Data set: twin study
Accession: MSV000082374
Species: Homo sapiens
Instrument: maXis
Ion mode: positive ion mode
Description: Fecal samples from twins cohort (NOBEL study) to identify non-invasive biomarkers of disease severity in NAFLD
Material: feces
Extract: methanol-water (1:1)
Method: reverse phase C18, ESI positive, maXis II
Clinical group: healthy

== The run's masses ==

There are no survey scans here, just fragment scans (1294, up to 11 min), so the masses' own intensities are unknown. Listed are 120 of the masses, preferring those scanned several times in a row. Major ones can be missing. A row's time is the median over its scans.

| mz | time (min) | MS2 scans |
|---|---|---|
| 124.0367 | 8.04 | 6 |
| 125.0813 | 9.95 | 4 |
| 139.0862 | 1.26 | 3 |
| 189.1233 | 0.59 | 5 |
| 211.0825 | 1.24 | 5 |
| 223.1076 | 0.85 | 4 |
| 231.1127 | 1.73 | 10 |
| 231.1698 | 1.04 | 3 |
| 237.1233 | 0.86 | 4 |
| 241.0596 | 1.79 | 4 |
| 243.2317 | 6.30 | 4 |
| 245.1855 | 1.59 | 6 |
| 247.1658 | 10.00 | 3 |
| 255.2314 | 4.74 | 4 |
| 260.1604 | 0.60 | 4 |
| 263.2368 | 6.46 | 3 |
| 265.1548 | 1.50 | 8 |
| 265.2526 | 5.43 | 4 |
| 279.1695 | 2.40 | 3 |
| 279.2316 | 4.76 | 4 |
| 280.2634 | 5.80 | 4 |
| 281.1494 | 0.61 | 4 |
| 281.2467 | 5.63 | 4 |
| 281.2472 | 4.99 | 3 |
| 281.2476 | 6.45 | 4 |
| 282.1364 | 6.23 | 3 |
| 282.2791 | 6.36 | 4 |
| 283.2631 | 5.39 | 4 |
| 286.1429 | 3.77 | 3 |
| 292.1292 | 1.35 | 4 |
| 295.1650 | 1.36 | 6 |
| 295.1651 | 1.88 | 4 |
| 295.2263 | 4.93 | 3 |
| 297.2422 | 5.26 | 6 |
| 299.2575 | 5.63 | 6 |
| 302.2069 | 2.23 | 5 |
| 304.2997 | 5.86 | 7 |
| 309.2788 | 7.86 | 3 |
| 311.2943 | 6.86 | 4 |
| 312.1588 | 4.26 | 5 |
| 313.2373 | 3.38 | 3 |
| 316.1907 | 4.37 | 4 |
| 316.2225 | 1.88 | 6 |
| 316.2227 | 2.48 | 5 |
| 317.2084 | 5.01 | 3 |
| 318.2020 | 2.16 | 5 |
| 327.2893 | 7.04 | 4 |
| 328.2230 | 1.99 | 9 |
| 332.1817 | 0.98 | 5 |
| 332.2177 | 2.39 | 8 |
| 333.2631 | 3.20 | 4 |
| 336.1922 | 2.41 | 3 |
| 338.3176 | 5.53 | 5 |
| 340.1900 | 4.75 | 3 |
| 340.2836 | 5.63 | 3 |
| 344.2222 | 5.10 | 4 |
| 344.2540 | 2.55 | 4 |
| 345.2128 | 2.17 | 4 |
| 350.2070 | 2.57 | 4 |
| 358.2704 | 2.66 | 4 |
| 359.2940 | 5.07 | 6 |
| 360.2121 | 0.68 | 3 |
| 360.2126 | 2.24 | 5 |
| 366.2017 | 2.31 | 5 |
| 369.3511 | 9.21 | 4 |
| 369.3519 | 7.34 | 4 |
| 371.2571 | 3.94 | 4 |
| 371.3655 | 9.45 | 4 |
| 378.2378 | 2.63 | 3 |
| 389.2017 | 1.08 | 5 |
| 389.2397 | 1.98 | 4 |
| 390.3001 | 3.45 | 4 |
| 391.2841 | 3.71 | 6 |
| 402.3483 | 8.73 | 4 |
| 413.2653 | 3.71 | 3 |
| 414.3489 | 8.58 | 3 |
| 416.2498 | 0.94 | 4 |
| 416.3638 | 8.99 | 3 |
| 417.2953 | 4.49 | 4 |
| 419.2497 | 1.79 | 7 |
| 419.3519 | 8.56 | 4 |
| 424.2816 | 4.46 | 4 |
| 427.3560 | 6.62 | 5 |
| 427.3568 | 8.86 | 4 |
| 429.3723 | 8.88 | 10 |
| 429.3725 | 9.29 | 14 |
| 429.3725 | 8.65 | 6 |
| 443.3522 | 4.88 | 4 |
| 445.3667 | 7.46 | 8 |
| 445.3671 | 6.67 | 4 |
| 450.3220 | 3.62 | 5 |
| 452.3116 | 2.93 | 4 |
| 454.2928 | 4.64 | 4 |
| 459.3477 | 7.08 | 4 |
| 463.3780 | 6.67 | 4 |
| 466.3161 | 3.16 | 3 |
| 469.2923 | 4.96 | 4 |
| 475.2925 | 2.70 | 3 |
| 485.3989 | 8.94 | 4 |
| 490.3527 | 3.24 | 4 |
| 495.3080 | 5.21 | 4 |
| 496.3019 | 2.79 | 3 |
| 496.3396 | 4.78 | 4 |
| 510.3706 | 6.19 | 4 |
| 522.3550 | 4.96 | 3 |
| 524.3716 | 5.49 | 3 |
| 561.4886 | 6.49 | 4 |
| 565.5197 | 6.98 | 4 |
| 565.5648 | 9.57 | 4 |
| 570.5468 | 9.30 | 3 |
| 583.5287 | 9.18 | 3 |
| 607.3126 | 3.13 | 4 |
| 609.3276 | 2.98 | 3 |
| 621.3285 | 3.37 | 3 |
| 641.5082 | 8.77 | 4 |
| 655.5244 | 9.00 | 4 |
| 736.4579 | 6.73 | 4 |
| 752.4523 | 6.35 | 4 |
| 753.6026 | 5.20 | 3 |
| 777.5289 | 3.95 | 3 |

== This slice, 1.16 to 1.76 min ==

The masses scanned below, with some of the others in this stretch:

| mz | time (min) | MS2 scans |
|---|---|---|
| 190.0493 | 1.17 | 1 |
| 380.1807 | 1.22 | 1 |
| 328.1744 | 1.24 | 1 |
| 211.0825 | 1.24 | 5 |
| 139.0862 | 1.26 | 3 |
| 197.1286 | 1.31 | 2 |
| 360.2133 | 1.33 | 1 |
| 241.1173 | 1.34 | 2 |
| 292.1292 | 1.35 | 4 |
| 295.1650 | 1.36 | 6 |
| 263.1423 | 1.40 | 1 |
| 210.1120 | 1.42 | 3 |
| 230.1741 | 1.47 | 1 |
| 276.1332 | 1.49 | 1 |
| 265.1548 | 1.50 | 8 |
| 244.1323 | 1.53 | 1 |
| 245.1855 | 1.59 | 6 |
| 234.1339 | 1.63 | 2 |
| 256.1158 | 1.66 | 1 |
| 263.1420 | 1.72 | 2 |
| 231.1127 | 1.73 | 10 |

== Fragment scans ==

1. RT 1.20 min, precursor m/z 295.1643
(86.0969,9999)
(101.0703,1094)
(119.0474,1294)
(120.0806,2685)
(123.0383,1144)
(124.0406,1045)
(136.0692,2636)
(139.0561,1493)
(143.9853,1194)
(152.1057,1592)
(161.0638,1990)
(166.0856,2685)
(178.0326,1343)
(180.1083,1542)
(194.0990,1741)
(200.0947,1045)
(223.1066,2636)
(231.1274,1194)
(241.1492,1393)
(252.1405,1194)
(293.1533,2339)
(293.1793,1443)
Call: The ion is C15H23N2O4+. This scan alone may not settle the call.

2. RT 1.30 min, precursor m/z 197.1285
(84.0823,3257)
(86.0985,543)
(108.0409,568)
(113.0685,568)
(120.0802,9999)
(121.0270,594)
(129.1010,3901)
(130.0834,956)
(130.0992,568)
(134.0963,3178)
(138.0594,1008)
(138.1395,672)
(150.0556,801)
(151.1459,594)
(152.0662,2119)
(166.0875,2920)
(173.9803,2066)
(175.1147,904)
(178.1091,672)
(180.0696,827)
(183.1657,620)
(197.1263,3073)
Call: Tentative composition C10H17N2O2+.
Peak formulas, by exact mass:
- 120.0802 = C8H10N+ (C2H7NO2 lost)
- 129.1010 = C6H13N2O+ (C4H4O lost)
- 134.0963 = C9H12N+ (CH5NO2 lost)
- 197.1263 = C10H17N2O2+ (precursor)

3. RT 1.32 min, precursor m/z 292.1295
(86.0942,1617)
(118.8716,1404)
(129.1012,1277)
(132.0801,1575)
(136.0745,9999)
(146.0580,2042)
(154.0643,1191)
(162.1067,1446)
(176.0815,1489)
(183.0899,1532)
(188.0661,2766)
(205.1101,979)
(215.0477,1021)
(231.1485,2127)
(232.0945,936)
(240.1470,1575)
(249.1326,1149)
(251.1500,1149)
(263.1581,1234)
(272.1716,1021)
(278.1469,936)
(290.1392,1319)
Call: Tentative composition C14H18N3O4+. This scan alone may not settle the call.

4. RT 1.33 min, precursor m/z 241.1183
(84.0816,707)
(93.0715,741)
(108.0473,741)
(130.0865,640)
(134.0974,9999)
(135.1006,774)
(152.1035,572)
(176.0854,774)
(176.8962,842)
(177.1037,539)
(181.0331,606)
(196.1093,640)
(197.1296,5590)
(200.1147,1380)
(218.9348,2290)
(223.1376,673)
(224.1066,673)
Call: Tentative composition C11H17N2O4+. This scan alone may not settle the call.

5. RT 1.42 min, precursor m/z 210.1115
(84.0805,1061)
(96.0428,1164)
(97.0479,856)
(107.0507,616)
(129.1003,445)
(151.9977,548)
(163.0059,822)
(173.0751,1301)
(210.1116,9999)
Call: Tentative composition C11H16NO3+. This scan alone may not settle the call.

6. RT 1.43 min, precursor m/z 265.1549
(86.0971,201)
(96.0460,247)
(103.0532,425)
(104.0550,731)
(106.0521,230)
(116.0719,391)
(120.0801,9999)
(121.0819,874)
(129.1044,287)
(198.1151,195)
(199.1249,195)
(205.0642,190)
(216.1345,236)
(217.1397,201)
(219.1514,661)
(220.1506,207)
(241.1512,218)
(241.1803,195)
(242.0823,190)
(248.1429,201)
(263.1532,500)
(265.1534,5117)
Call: C14H21N2O3+; most likely C14H20N2O3 as [M+H]+. No structure assigned. This scan alone may not settle the call.
Peak formulas, by exact mass:
- 103.0532 = C8H7+
- 120.0801 = C8H10N+
- 265.1534 = C14H21N2O3+ (precursor)
Structure candidates for C14H20N2O3 [M+H]+, most likely first:
- 0.16 Phenylalanylvaline, CC(C)C(NC(=O)C(N)Cc1ccccc1)C(=O)O
- 0.84 not listed

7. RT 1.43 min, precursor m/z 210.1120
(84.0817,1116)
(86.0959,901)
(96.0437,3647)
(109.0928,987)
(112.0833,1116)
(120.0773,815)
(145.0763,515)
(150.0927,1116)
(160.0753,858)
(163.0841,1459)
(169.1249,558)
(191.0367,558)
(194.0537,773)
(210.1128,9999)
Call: C11H16NO3+; most likely C11H15NO3 as [M+H]+. No structure assigned.

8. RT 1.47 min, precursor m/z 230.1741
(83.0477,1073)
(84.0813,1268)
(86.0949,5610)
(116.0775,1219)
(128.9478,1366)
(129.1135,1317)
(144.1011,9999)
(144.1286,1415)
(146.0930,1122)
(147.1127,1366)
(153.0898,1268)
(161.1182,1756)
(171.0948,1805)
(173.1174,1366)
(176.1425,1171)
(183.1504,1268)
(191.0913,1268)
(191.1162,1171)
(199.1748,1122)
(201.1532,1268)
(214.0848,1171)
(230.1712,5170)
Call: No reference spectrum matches. Formula: undetermined. Neutral losses: 3 H2O to 176.1425. Fragments with one fitting formula: 144.1011 C7H14NO2+.

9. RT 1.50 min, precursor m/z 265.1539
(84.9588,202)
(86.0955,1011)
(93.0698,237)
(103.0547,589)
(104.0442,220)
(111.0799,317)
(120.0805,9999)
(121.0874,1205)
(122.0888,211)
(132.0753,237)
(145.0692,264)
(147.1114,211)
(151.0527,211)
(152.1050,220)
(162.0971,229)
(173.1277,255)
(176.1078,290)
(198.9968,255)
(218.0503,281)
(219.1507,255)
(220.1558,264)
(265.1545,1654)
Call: Likely Phenylalanylvaline, CC(C)C(NC(=O)C(N)Cc1ccccc1)C(=O)O or a close isomer (C14H20N2O3, [M+H]+). Class: Carboxylic acids and derivatives.
Peak formulas, by exact mass:
- 86.0955 = C5H12N+
- 103.0547 = C8H7+
- 120.0805 = C8H10N+
- 121.0874 = C8H11N+•
- 265.1545 = C14H21N2O3+ (precursor)

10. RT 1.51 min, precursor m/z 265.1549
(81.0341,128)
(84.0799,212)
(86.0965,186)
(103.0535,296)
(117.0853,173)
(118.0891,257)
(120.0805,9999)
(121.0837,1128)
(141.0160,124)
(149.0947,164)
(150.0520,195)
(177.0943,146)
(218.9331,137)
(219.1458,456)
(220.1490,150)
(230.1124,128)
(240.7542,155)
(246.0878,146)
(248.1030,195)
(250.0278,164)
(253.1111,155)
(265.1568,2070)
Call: C14H21N2O3+; most likely C14H20N2O3 as [M+H]+. No structure assigned. This scan alone may not settle the call.
Peak formulas, by exact mass:
- 120.0805 = C8H10N+
- 265.1568 = C14H21N2O3+ (precursor)

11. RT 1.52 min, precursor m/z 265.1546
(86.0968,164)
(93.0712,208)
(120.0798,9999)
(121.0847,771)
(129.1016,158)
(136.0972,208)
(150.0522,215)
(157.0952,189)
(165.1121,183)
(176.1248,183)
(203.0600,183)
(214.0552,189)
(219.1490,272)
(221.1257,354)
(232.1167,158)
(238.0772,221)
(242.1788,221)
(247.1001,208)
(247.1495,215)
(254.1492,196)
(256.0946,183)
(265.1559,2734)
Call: C14H21N2O3+; most likely C14H20N2O3 as [M+H]+. No structure assigned. This scan alone may not settle the call.
Peak formulas, by exact mass:
- 120.0798 = C8H10N+
- 265.1559 = C14H21N2O3+ (precursor)

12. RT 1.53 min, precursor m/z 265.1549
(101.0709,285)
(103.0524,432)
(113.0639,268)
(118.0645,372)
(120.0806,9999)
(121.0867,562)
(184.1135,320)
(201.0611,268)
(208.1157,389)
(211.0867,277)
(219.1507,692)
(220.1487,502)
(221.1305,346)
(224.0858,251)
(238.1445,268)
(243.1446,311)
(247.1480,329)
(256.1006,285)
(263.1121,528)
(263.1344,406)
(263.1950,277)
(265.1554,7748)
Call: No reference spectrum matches. Ranked ion formulas (unconfirmed): C14H21N2O3+ 0.55. Top candidate: [M+H]+ of C14H20N2O3. Fragments with one fitting formula: 120.0806 C8H10N+. Commonly read as 120.0806 (phenylalanine immonium), though other structures fit.

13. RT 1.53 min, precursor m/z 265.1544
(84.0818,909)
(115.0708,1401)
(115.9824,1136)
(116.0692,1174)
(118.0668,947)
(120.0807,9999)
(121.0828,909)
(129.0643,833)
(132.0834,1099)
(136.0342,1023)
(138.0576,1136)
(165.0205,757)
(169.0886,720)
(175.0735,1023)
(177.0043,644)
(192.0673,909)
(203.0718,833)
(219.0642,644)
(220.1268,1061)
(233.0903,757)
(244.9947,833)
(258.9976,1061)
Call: C14H21N2O3+; most likely C14H20N2O3 as [M+H]+. No structure assigned.
Peak formulas, by exact mass:
- 116.0692 = C5H10NO2+
- 120.0807 = C8H10N+

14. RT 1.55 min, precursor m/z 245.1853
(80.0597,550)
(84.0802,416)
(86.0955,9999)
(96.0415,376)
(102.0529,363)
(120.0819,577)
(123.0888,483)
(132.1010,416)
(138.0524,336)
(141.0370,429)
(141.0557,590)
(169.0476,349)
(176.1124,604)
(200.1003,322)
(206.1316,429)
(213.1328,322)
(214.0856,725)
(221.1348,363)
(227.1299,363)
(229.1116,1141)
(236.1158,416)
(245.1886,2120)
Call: C12H25N2O3+; most likely C12H24N2O3 as [M+H]+. No structure assigned.
Peak formulas, by exact mass:
- 84.0802 = C5H10N+
- 86.0955 = C5H12N+
- 132.1010 = C6H14NO2+
Structure candidates for C12H24N2O3 [M+H]+, most likely first:
- 0.26 Leucylleucine, CC(C)CC(N)C(=O)NC(CC(C)C)C(=O)O
- 0.12 H-Leu-Ile-OH, CCC(C)C(NC(=O)C(N)CC(C)C)C(=O)O
- 0.05 H-Ile-Leu-OH, CCC(C)C(N)C(=O)NC(CC(C)C)C(=O)O
- 0.57 not listed

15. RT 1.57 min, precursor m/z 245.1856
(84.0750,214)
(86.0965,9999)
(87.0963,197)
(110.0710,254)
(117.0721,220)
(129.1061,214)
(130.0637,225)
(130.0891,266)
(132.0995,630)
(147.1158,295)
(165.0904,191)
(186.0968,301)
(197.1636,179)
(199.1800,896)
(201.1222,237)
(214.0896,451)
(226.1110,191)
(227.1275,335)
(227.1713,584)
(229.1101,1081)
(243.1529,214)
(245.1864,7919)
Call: C12H25N2O3+; most likely C12H24N2O3 as [M+H]+. No structure assigned. This scan alone may not settle the call.
Peak formulas, by exact mass:
- 86.0965 = C5H12N+
- 199.1800 = C11H23N2O+ (CH2O2 lost)
- 245.1864 = C12H25N2O3+ (precursor)
Structure candidates for C12H24N2O3 [M+H]+, most likely first:
- 0.24 Leucylleucine, CC(C)CC(N)C(=O)NC(CC(C)C)C(=O)O
- 0.11 H-Leu-Ile-OH, CCC(C)C(NC(=O)C(N)CC(C)C)C(=O)O
- 0.04 H-Ile-Leu-OH, CCC(C)C(N)C(=O)NC(CC(C)C)C(=O)O
- 0.61 not listed

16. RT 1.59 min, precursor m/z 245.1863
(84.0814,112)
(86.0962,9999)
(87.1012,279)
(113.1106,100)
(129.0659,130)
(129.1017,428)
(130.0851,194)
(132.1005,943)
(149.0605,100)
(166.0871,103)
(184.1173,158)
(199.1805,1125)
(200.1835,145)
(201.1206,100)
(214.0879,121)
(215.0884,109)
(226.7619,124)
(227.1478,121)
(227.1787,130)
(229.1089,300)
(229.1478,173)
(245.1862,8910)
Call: The ion is C12H25N2O3+. This scan alone may not settle the call.
Peak formulas, by exact mass:
- 86.0962 = C5H12N+
- 129.1017 = C6H13N2O+
- 132.1005 = C6H14NO2+
- 199.1805 = C11H23N2O+ (CH2O2 lost)
- 245.1862 = C12H25N2O3+ (precursor)
Structure candidates for C12H24N2O3 [M+H]+, most likely first:
- 0.09 Leucylleucine, CC(C)CC(N)C(=O)NC(CC(C)C)C(=O)O
- 0.07 H-Leu-Ile-OH, CCC(C)C(NC(=O)C(N)CC(C)C)C(=O)O
- 0.84 not listed

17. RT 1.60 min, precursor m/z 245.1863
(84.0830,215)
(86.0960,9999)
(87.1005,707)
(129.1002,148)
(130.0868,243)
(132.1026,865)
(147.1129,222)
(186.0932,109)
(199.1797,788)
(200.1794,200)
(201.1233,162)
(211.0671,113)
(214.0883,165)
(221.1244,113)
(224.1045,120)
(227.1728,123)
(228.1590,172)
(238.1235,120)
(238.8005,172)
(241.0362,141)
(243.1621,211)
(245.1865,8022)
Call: C12H25N2O3+; most likely C12H24N2O3 as [M+H]+. No structure assigned. This scan alone may not settle the call.
Peak formulas, by exact mass:
- 86.0960 = C5H12N+
- 199.1797 = C11H23N2O+ (CH2O2 lost)
- 245.1865 = C12H25N2O3+ (precursor)
Structure candidates for C12H24N2O3 [M+H]+, most likely first:
- 0.24 Leucylleucine, CC(C)CC(N)C(=O)NC(CC(C)C)C(=O)O
- 0.10 H-Leu-Ile-OH, CCC(C)C(NC(=O)C(N)CC(C)C)C(=O)O
- 0.07 2-(2-aminohexanoylamino)-4-methylpentanoic acid, CCCCC(N)C(=O)NC(CC(C)C)C(=O)O
- 0.04 H-Ile-Leu-OH, CCC(C)C(N)C(=O)NC(CC(C)C)C(=O)O
- 0.55 not listed

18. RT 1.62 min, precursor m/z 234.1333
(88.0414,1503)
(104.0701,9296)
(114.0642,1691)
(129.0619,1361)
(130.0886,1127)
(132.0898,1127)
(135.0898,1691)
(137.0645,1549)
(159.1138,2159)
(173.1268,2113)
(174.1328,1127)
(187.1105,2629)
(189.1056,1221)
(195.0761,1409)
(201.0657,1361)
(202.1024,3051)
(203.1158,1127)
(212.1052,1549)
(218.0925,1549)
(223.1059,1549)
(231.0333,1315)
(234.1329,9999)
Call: Tentatively Hopantenic acid, CC(C)(CO)C(O)C(=O)NCCCC(=O)O (C10H19NO5, [M+H]+).

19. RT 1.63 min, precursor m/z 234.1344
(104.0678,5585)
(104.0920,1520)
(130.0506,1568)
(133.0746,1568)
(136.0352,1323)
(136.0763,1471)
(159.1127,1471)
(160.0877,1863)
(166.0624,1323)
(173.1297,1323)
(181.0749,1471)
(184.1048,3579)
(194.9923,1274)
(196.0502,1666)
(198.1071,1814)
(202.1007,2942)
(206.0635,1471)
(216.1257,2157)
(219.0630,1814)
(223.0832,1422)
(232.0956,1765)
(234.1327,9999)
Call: Tentative composition C10H20NO5+. This scan alone may not settle the call.

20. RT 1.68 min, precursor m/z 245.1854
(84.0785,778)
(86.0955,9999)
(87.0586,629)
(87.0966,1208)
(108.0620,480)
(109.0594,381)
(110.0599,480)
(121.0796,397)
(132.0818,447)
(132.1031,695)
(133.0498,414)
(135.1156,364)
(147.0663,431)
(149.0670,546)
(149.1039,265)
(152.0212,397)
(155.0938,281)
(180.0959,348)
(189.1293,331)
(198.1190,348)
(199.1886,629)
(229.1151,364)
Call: C12H25N2O3+; most likely C12H24N2O3 as [M+H]+. No structure assigned. Class: Carboxylic acids and derivatives. This scan alone may not settle the call.
Peak formulas, by exact mass:
- 86.0955 = C5H12N+
- 110.0599 = C6H8NO+
Structure candidates for C12H24N2O3 [M+H]+, most likely first:
- 0.11 Leucylleucine, CC(C)CC(N)C(=O)NC(CC(C)C)C(=O)O
- 0.05 H-Leu-Ile-OH, CCC(C)C(NC(=O)C(N)CC(C)C)C(=O)O
- 0.84 not listed

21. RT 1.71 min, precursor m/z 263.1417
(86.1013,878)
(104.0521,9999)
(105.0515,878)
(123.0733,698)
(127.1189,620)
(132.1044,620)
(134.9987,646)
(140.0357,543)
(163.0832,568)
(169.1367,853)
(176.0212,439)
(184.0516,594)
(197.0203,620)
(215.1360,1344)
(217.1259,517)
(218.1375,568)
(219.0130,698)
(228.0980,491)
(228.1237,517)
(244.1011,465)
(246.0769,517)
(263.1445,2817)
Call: C11H23N2O3S+; most likely C11H22N2O3S as [M+H]+. No structure assigned. Class: Carboxylic acids and derivatives.
Peak formulas, by exact mass:
- 104.0521 = C4H10NS+
- 263.1445 = C11H23N2O3S+ (precursor)
Structure candidates for C11H22N2O3S [M+H]+, most likely first:
- 0.31 Met-Leu, CSCCC(N)C(=O)NC(CC(C)C)C(=O)O
- 0.20 methionylisoleucine, CCC(C)C(NC(=O)C(N)CCSC)C(=O)O
- 0.49 not listed

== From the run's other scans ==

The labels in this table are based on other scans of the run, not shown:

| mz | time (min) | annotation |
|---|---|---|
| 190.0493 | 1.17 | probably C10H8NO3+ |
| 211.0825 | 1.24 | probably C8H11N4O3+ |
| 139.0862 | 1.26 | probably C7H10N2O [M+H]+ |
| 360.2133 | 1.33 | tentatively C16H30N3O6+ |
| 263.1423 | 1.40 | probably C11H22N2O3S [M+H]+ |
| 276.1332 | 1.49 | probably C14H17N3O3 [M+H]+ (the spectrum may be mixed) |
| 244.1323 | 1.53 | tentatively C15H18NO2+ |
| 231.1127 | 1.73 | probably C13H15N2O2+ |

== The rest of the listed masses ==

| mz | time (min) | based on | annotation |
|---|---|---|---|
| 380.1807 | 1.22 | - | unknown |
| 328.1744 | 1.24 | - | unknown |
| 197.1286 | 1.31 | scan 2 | tentatively C10H17N2O2+ |
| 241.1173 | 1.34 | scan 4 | tentatively C11H17N2O4+ |
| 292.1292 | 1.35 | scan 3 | tentatively C14H18N3O4+ |
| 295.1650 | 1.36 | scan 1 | probably C15H23N2O4+ |
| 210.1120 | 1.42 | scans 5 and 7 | probably C11H15NO3 [M+H]+ |
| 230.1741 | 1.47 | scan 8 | unknown |
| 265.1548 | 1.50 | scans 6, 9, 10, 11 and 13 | likely Phenylalanylvaline or an isomer, C14H20N2O3 [M+H]+ |
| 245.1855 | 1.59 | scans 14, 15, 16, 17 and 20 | probably C12H24N2O3 [M+H]+ |
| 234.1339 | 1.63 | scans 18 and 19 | tentatively Hopantenic acid, C10H19NO5 [M+H]+ |
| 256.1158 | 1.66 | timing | probably [M+Na]+ of the molecule that gives 234.1339 (tentatively Hopantenic acid) |
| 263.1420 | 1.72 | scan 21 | probably C11H22N2O3S [M+H]+ |

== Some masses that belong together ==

- At 1.63 min, 2 masses probably come from one molecule, tentatively Hopantenic acid (C10H19NO5): 234.1339 [M+H]+ and 256.1158 [M+Na]+.